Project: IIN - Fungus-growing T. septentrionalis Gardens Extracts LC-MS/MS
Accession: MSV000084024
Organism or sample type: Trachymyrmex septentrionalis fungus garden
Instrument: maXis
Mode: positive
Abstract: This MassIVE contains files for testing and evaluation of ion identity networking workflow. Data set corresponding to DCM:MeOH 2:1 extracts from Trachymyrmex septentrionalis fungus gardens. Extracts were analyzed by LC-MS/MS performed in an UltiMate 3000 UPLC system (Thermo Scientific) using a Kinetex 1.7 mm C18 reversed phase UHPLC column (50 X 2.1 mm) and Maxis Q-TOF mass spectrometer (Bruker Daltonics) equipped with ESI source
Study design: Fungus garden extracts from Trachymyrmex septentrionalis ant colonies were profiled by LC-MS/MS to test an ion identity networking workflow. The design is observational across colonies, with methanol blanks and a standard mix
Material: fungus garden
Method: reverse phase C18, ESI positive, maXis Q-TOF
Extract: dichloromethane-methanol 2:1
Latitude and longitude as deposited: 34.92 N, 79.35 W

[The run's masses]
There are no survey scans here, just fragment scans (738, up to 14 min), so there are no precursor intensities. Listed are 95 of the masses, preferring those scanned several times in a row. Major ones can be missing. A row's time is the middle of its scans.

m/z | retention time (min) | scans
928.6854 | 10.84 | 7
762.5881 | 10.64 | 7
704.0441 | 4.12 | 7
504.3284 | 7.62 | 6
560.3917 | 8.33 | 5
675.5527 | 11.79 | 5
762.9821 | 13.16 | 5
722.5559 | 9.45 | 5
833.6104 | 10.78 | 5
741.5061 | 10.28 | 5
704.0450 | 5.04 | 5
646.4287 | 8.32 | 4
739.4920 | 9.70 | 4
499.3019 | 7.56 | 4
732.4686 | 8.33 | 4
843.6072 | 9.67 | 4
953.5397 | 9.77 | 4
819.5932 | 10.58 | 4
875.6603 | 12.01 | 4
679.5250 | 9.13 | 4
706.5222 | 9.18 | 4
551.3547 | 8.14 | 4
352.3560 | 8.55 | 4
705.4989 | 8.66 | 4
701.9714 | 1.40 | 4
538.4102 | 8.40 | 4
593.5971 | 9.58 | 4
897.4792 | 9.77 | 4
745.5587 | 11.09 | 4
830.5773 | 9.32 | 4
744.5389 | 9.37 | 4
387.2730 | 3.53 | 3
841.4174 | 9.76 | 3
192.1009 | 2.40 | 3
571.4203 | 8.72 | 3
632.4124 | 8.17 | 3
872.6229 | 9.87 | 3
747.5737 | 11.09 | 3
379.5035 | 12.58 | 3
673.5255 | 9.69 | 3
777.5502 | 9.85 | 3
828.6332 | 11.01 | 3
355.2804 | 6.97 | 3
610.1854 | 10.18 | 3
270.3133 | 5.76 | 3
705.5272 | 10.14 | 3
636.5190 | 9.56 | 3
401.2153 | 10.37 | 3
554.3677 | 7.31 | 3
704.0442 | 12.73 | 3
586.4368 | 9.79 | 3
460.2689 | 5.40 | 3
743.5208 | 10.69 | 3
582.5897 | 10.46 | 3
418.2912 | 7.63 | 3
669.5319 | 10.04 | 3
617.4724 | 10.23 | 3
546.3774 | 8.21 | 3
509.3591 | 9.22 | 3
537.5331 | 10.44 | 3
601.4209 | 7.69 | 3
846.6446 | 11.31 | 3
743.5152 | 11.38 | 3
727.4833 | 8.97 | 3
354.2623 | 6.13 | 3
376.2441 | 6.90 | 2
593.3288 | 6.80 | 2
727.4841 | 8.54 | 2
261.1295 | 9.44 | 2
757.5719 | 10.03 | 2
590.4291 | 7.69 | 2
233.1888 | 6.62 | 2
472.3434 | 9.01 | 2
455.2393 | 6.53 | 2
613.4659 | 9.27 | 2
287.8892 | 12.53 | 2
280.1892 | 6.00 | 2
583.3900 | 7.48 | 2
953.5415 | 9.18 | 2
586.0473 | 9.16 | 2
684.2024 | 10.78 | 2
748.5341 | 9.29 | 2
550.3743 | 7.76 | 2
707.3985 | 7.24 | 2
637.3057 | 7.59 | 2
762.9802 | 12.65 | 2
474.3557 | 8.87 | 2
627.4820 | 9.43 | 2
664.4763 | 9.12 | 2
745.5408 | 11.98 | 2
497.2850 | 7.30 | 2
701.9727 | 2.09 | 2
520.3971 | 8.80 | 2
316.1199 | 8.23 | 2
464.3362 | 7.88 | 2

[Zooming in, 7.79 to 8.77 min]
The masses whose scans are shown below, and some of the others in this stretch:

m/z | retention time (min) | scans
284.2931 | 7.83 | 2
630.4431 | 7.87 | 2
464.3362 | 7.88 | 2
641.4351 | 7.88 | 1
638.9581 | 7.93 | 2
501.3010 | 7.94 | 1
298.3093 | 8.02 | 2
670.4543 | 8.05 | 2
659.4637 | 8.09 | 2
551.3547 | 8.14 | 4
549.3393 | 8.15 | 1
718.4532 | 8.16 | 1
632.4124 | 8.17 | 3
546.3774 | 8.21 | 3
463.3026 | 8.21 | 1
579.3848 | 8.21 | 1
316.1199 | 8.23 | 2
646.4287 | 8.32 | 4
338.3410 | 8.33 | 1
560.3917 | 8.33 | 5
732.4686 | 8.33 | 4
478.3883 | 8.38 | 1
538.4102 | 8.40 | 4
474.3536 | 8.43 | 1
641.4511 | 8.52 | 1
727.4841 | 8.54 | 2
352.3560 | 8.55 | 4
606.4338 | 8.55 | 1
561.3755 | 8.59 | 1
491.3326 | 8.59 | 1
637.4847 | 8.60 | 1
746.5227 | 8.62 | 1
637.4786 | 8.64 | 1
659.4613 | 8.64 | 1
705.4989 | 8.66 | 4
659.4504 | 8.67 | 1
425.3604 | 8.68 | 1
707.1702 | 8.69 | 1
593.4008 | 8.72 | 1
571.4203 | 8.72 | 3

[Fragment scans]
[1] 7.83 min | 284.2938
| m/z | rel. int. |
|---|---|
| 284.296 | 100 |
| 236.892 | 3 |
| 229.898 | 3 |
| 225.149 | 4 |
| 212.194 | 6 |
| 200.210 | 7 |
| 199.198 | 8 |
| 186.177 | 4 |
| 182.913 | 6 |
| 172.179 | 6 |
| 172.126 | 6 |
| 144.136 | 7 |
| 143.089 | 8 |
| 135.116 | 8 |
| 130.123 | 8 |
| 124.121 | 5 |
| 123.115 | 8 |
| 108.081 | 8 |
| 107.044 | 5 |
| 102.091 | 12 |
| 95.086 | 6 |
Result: Best ion formula, uncertain: C18H38NO+.

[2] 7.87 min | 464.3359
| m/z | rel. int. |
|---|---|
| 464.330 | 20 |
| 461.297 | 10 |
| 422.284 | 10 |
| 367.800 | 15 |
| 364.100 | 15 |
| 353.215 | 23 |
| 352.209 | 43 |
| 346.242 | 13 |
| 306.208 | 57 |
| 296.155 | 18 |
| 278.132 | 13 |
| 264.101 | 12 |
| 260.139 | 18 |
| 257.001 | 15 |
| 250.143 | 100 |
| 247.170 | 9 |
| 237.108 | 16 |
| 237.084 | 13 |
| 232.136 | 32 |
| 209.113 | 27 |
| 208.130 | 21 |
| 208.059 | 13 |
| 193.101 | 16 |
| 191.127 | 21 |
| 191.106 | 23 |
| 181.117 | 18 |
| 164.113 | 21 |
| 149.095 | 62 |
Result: Best ion formula, uncertain: C27H46NO5+.

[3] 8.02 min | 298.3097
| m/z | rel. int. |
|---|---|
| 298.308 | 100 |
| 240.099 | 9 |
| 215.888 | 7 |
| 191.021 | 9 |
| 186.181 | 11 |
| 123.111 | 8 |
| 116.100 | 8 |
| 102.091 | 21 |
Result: The ion is C19H40NO+.

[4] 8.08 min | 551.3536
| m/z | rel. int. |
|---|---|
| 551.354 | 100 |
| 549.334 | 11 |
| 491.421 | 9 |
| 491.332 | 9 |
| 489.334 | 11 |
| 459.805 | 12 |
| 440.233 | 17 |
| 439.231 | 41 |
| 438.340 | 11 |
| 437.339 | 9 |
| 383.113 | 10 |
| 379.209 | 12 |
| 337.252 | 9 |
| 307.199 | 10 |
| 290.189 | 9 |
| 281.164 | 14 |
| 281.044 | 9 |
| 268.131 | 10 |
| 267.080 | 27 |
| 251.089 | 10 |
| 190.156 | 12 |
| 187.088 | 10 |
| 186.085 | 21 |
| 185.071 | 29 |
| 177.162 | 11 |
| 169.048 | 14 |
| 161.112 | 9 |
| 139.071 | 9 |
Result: Neutral losses: C2H4O2 to 491.332. Best ion formula, uncertain: C29H52NaO8+. This scan alone may not settle the call.

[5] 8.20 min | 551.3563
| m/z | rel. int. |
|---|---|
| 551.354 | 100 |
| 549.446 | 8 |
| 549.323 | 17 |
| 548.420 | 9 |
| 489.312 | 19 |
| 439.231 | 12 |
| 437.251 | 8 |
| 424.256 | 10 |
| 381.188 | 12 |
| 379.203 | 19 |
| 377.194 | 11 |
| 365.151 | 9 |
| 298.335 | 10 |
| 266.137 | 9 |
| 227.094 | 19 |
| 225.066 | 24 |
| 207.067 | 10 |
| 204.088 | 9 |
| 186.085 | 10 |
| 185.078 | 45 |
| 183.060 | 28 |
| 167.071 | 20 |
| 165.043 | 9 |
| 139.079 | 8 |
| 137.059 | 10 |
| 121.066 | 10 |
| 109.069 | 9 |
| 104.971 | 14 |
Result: Best ion formula, uncertain: C29H52NaO8+. This scan alone may not settle the call.

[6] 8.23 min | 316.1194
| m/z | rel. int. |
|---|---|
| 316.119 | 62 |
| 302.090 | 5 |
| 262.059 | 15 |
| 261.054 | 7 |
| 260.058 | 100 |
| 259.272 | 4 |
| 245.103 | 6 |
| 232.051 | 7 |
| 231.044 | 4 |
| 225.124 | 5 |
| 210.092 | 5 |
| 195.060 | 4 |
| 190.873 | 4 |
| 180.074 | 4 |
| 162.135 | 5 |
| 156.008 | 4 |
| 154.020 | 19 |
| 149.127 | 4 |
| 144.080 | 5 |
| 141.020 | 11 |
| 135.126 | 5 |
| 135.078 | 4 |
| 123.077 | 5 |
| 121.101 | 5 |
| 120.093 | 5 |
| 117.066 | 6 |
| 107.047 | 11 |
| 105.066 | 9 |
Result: Neutral losses: C4H8 to 260.058. [M+H]+ of C17H18ClN3O; best candidate, uncertain: Bumetrizole, Cc1cc(-n2nc3ccc(Cl)cc3n2)c(O)c(C(C)(C)C)c1. Likely class: Azoles. This scan alone may not settle the call.
Candidates for C17H18ClN3O [M+H]+, with the chance of each: Bumetrizole, Cc1cc(-n2nc3ccc(Cl)cc3n2)c(O)c(C(C)(C)C)c1 (0.56); other (0.44)

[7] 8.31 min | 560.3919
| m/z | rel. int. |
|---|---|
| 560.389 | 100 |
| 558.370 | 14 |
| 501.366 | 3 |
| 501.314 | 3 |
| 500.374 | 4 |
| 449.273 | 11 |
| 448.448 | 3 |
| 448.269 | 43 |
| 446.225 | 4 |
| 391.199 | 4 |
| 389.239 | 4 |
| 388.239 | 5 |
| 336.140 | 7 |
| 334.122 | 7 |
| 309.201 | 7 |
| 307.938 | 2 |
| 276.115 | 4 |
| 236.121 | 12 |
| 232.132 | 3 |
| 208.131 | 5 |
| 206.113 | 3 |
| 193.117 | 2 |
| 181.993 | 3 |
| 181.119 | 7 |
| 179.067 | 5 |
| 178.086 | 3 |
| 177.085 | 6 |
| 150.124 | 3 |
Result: Neutral losses: C2H4O2 to 500.374. Ion C31H55NNaO6+, likely [M+Na]+ of C31H55NO6; structure open. This scan alone may not settle the call.

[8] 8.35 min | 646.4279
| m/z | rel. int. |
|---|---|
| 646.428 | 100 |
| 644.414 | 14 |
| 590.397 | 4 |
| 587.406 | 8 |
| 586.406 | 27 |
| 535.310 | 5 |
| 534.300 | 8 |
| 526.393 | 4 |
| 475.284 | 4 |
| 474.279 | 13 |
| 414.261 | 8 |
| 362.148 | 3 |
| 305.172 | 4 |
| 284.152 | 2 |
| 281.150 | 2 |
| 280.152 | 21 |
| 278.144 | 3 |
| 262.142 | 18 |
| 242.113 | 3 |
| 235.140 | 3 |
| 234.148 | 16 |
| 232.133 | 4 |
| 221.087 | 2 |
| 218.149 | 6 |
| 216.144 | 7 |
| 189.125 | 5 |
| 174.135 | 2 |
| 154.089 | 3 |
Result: Neutral losses: C2H4O2 to 586.406. Ion C35H61NNaO8+, likely [M+Na]+ of C35H61NO8; structure open. This scan alone may not settle the call.

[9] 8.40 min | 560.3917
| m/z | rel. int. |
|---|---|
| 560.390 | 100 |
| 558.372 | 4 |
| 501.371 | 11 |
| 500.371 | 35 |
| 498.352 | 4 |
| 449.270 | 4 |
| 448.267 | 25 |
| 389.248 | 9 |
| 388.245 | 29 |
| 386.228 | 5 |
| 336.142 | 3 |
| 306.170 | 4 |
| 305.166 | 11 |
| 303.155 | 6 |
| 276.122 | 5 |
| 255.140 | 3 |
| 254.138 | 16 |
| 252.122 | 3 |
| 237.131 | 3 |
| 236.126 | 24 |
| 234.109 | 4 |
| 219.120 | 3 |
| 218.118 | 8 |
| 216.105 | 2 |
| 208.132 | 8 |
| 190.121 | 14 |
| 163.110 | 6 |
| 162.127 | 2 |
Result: Neutral losses: C2H4O2 to 500.371. Ion C31H55NNaO6+, likely [M+Na]+ of C31H55NO6; structure open.

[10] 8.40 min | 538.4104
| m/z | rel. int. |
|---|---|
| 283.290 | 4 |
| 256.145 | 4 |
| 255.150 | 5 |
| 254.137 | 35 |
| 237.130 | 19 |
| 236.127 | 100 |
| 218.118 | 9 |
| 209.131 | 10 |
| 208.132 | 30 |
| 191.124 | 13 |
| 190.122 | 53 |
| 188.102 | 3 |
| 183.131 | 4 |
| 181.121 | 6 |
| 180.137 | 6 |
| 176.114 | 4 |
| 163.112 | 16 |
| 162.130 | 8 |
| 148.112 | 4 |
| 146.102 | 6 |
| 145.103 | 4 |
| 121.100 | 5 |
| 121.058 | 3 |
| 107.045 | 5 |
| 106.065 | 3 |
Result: Elutes with scan 7, and together they fit one molecule, C31H55NO6, as [M+Na]+ there and [M+H]+ here. So this ion is probably C31H56NO6+.

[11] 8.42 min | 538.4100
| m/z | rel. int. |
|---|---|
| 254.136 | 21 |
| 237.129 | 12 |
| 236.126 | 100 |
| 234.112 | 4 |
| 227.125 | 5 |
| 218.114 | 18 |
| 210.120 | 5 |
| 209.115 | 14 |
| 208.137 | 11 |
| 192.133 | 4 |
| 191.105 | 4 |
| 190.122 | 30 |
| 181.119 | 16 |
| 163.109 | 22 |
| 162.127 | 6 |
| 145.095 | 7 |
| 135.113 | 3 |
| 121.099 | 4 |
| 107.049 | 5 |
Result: Comes out with scan 7, and together they fit one molecule, C31H55NO6, as [M+Na]+ there and [M+H]+ here. So this ion is probably C31H56NO6+.
Candidates for C31H55NO6 [M+H]+, with the chance of each: Malyngamide E, CCCCCCCC(C)CC(CC=CCCC(=O)NC(COC)C(O)C1=CC(C)C(O)C(C)(C)C1=O)OC (0.15); CCCCCCCC(C)CC(CC=CCCC(=O)NCC(O)(COC)C1=CC(C)C(O)C(C)(C)C1=O)OC (0.06); other (0.79)

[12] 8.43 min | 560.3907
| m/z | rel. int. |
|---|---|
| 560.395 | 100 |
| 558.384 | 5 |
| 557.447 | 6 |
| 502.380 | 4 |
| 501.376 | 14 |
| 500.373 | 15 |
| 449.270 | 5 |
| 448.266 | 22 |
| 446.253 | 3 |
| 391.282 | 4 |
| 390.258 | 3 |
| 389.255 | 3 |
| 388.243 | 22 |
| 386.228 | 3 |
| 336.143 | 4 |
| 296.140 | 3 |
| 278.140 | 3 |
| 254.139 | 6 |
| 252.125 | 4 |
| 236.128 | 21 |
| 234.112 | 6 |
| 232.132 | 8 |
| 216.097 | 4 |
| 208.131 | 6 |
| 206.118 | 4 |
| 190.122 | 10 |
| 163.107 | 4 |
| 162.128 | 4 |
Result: Neutral losses: C2H4O2 to 500.373. Ion C31H55NNaO6+, likely [M+Na]+ of C31H55NO6; structure open.

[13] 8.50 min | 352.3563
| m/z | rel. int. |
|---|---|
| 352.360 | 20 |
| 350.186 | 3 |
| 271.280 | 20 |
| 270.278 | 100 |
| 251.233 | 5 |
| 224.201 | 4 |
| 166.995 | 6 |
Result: Ion C23H46NO+, likely [M+H]+ of C23H45NO; structure open.
Candidates for C23H45NO [M+H]+, with the chance of each: N-cyclohexylheptadecanamide, CCCCCCCCCCCCCCCCC(=O)NC1CCCCC1 (0.25); CCCCCCCCCCCCCCCC(=O)N(C)C1CCCCC1 (in silico) (0.04); other (0.71)

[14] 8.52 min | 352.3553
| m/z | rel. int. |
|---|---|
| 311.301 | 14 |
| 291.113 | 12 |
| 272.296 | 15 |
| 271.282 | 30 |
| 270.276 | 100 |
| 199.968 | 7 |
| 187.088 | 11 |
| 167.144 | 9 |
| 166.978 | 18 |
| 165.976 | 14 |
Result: Best ion formula, uncertain: C23H46NO+. This scan alone may not settle the call. Some main peaks are unassigned, so the spectrum may be mixed.

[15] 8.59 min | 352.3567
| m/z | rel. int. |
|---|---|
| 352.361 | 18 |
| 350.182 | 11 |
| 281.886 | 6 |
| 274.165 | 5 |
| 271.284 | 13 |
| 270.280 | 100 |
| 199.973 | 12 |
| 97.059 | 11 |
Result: Ion C23H46NO+, likely [M+H]+ of C23H45NO; structure open.
Candidates for C23H45NO [M+H]+, with the chance of each: N-cyclohexylheptadecanamide, CCCCCCCCCCCCCCCCC(=O)NC1CCCCC1 (0.25); CCCCCCCCCCCCCCCC(=O)N(C)C1CCCCC1 (in silico) (0.04); other (0.71)

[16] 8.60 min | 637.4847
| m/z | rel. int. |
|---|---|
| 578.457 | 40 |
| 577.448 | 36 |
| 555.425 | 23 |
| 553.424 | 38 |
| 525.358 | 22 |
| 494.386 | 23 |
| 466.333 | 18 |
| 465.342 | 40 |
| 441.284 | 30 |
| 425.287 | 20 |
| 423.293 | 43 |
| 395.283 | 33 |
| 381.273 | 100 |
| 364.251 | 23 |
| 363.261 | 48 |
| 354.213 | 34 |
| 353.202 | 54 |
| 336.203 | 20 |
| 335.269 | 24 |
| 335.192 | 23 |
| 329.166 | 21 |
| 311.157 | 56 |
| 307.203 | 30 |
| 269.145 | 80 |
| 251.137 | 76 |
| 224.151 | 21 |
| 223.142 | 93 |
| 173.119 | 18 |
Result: Best ion formula, uncertain: C39H66NaO5+. This ion alone may not settle the call. Some main peaks are unassigned, so the spectrum may be mixed.

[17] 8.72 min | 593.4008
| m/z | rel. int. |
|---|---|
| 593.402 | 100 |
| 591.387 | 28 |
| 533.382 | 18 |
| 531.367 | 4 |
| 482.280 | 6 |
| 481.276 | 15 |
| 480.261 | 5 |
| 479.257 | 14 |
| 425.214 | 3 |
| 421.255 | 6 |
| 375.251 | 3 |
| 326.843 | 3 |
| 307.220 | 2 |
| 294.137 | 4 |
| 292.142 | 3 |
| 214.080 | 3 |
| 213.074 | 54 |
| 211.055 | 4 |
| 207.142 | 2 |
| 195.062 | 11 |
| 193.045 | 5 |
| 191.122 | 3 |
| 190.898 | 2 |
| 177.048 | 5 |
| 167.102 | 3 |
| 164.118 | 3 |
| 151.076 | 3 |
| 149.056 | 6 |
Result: Neutral losses: C2H4O2 to 533.382. [M+Na]+ of C32H58O8; best candidate, uncertain: tris(2-ethylhexyl) 2-acetyloxypropane-1,2,3-tricarboxylate, CCCCC(CC)COC(=O)CC(CC(=O)OCC(CC)CCCC)(OC(C)=O)C(=O)OCC(CC)CCCC. Likely class: Carboxylic acids and derivatives.
Candidates for C32H58O8 [M+Na]+, with the chance of each: tris(2-ethylhexyl) 2-acetyloxypropane-1,2,3-tricarboxylate, CCCCC(CC)COC(=O)CC(CC(=O)OCC(CC)CCCC)(OC(C)=O)C(=O)OCC(CC)CCCC (0.54); CC(=O)OC(CC(=O)OCCCCCC(C)C)(CC(=O)OCCCCCC(C)C)C(=O)OCCCCCC(C)C (0.06); other (0.40)

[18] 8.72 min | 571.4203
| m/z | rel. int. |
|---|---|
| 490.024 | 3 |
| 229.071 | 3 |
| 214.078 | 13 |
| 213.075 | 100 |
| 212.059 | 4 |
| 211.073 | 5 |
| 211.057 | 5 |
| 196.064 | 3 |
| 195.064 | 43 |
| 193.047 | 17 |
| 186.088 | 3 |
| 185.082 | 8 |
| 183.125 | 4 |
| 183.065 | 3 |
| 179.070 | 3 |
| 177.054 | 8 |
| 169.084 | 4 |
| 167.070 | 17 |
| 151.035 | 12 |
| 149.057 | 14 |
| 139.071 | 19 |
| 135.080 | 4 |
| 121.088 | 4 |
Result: Comes out with scan 17, and the two masses fit one molecule, C32H58O8, as [M+Na]+ there and [M+H]+ here. That would make the ion C32H59O8+.

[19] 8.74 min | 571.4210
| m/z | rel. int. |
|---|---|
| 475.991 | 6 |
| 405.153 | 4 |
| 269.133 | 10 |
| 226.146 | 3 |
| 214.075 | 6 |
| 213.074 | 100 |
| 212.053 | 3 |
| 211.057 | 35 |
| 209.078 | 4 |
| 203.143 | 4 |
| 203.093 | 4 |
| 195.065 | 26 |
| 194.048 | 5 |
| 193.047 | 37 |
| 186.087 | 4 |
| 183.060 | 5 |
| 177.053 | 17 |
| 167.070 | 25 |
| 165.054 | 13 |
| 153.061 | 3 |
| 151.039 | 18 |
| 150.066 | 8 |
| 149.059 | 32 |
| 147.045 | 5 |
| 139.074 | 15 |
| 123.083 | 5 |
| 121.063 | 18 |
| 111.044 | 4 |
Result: Elutes with scan 17, and together they fit one molecule, C32H58O8, as [M+Na]+ there and [M+H]+ here. The ion is then C32H59O8+.

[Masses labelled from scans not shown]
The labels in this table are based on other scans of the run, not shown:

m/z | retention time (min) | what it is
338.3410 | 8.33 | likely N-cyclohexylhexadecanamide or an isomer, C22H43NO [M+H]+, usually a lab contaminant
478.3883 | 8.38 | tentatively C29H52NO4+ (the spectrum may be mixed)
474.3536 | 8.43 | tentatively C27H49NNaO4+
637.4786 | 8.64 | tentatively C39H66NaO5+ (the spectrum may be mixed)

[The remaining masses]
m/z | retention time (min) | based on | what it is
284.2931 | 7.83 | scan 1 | tentatively C18H38NO+
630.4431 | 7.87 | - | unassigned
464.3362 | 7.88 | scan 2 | tentatively C27H46NO5+
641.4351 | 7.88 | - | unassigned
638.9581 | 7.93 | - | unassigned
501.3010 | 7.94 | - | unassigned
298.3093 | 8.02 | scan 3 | probably C19H40NO+
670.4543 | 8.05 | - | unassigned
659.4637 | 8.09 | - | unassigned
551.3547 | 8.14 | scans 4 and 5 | tentatively C29H52NaO8+
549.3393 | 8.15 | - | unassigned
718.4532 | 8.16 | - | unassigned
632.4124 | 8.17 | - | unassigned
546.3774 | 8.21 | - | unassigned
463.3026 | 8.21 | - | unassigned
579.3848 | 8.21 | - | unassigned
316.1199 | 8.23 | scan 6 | tentatively Bumetrizole, C17H18ClN3O [M+H]+, usually a lab contaminant
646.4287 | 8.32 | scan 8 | probably C35H61NO8 [M+Na]+
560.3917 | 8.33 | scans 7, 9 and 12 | probably C31H55NO6 [M+Na]+
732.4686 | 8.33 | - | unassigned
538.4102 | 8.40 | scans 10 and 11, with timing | probably [M+H]+ of the molecule that gives 560.3917 (C31H55NO6)
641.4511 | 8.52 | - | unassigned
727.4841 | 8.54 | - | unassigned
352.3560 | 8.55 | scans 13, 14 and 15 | probably C23H45NO [M+H]+
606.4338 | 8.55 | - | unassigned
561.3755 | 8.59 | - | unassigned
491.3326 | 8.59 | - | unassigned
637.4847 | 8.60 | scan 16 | tentatively C39H66NaO5+ (the spectrum may be mixed)
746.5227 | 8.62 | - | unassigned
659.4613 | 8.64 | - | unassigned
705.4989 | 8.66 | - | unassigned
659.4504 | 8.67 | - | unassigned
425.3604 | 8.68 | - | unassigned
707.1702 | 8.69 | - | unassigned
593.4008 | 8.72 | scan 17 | tentatively tris(2-ethylhexyl) 2-acetyloxypropane-1,2,3-tricarboxylate, C32H58O8 [M+Na]+, usually a lab contaminant
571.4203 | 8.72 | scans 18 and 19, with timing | probably [M+H]+ of the molecule that gives 593.4008 (C32H58O8), usually a lab contaminant

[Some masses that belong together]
- At 8.33 min, 2 masses probably come from one molecule, C31H55NO6: 560.3917 [M+Na]+ and 538.4102 [M+H]+.
- At 8.72 min, 2 masses probably come from one molecule, tentatively tris(2-ethylhexyl) 2-acetyloxypropane-1,2,3-tricarboxylate (C32H58O8), usually a lab contaminant: 593.4008 [M+Na]+ and 571.4203 [M+H]+.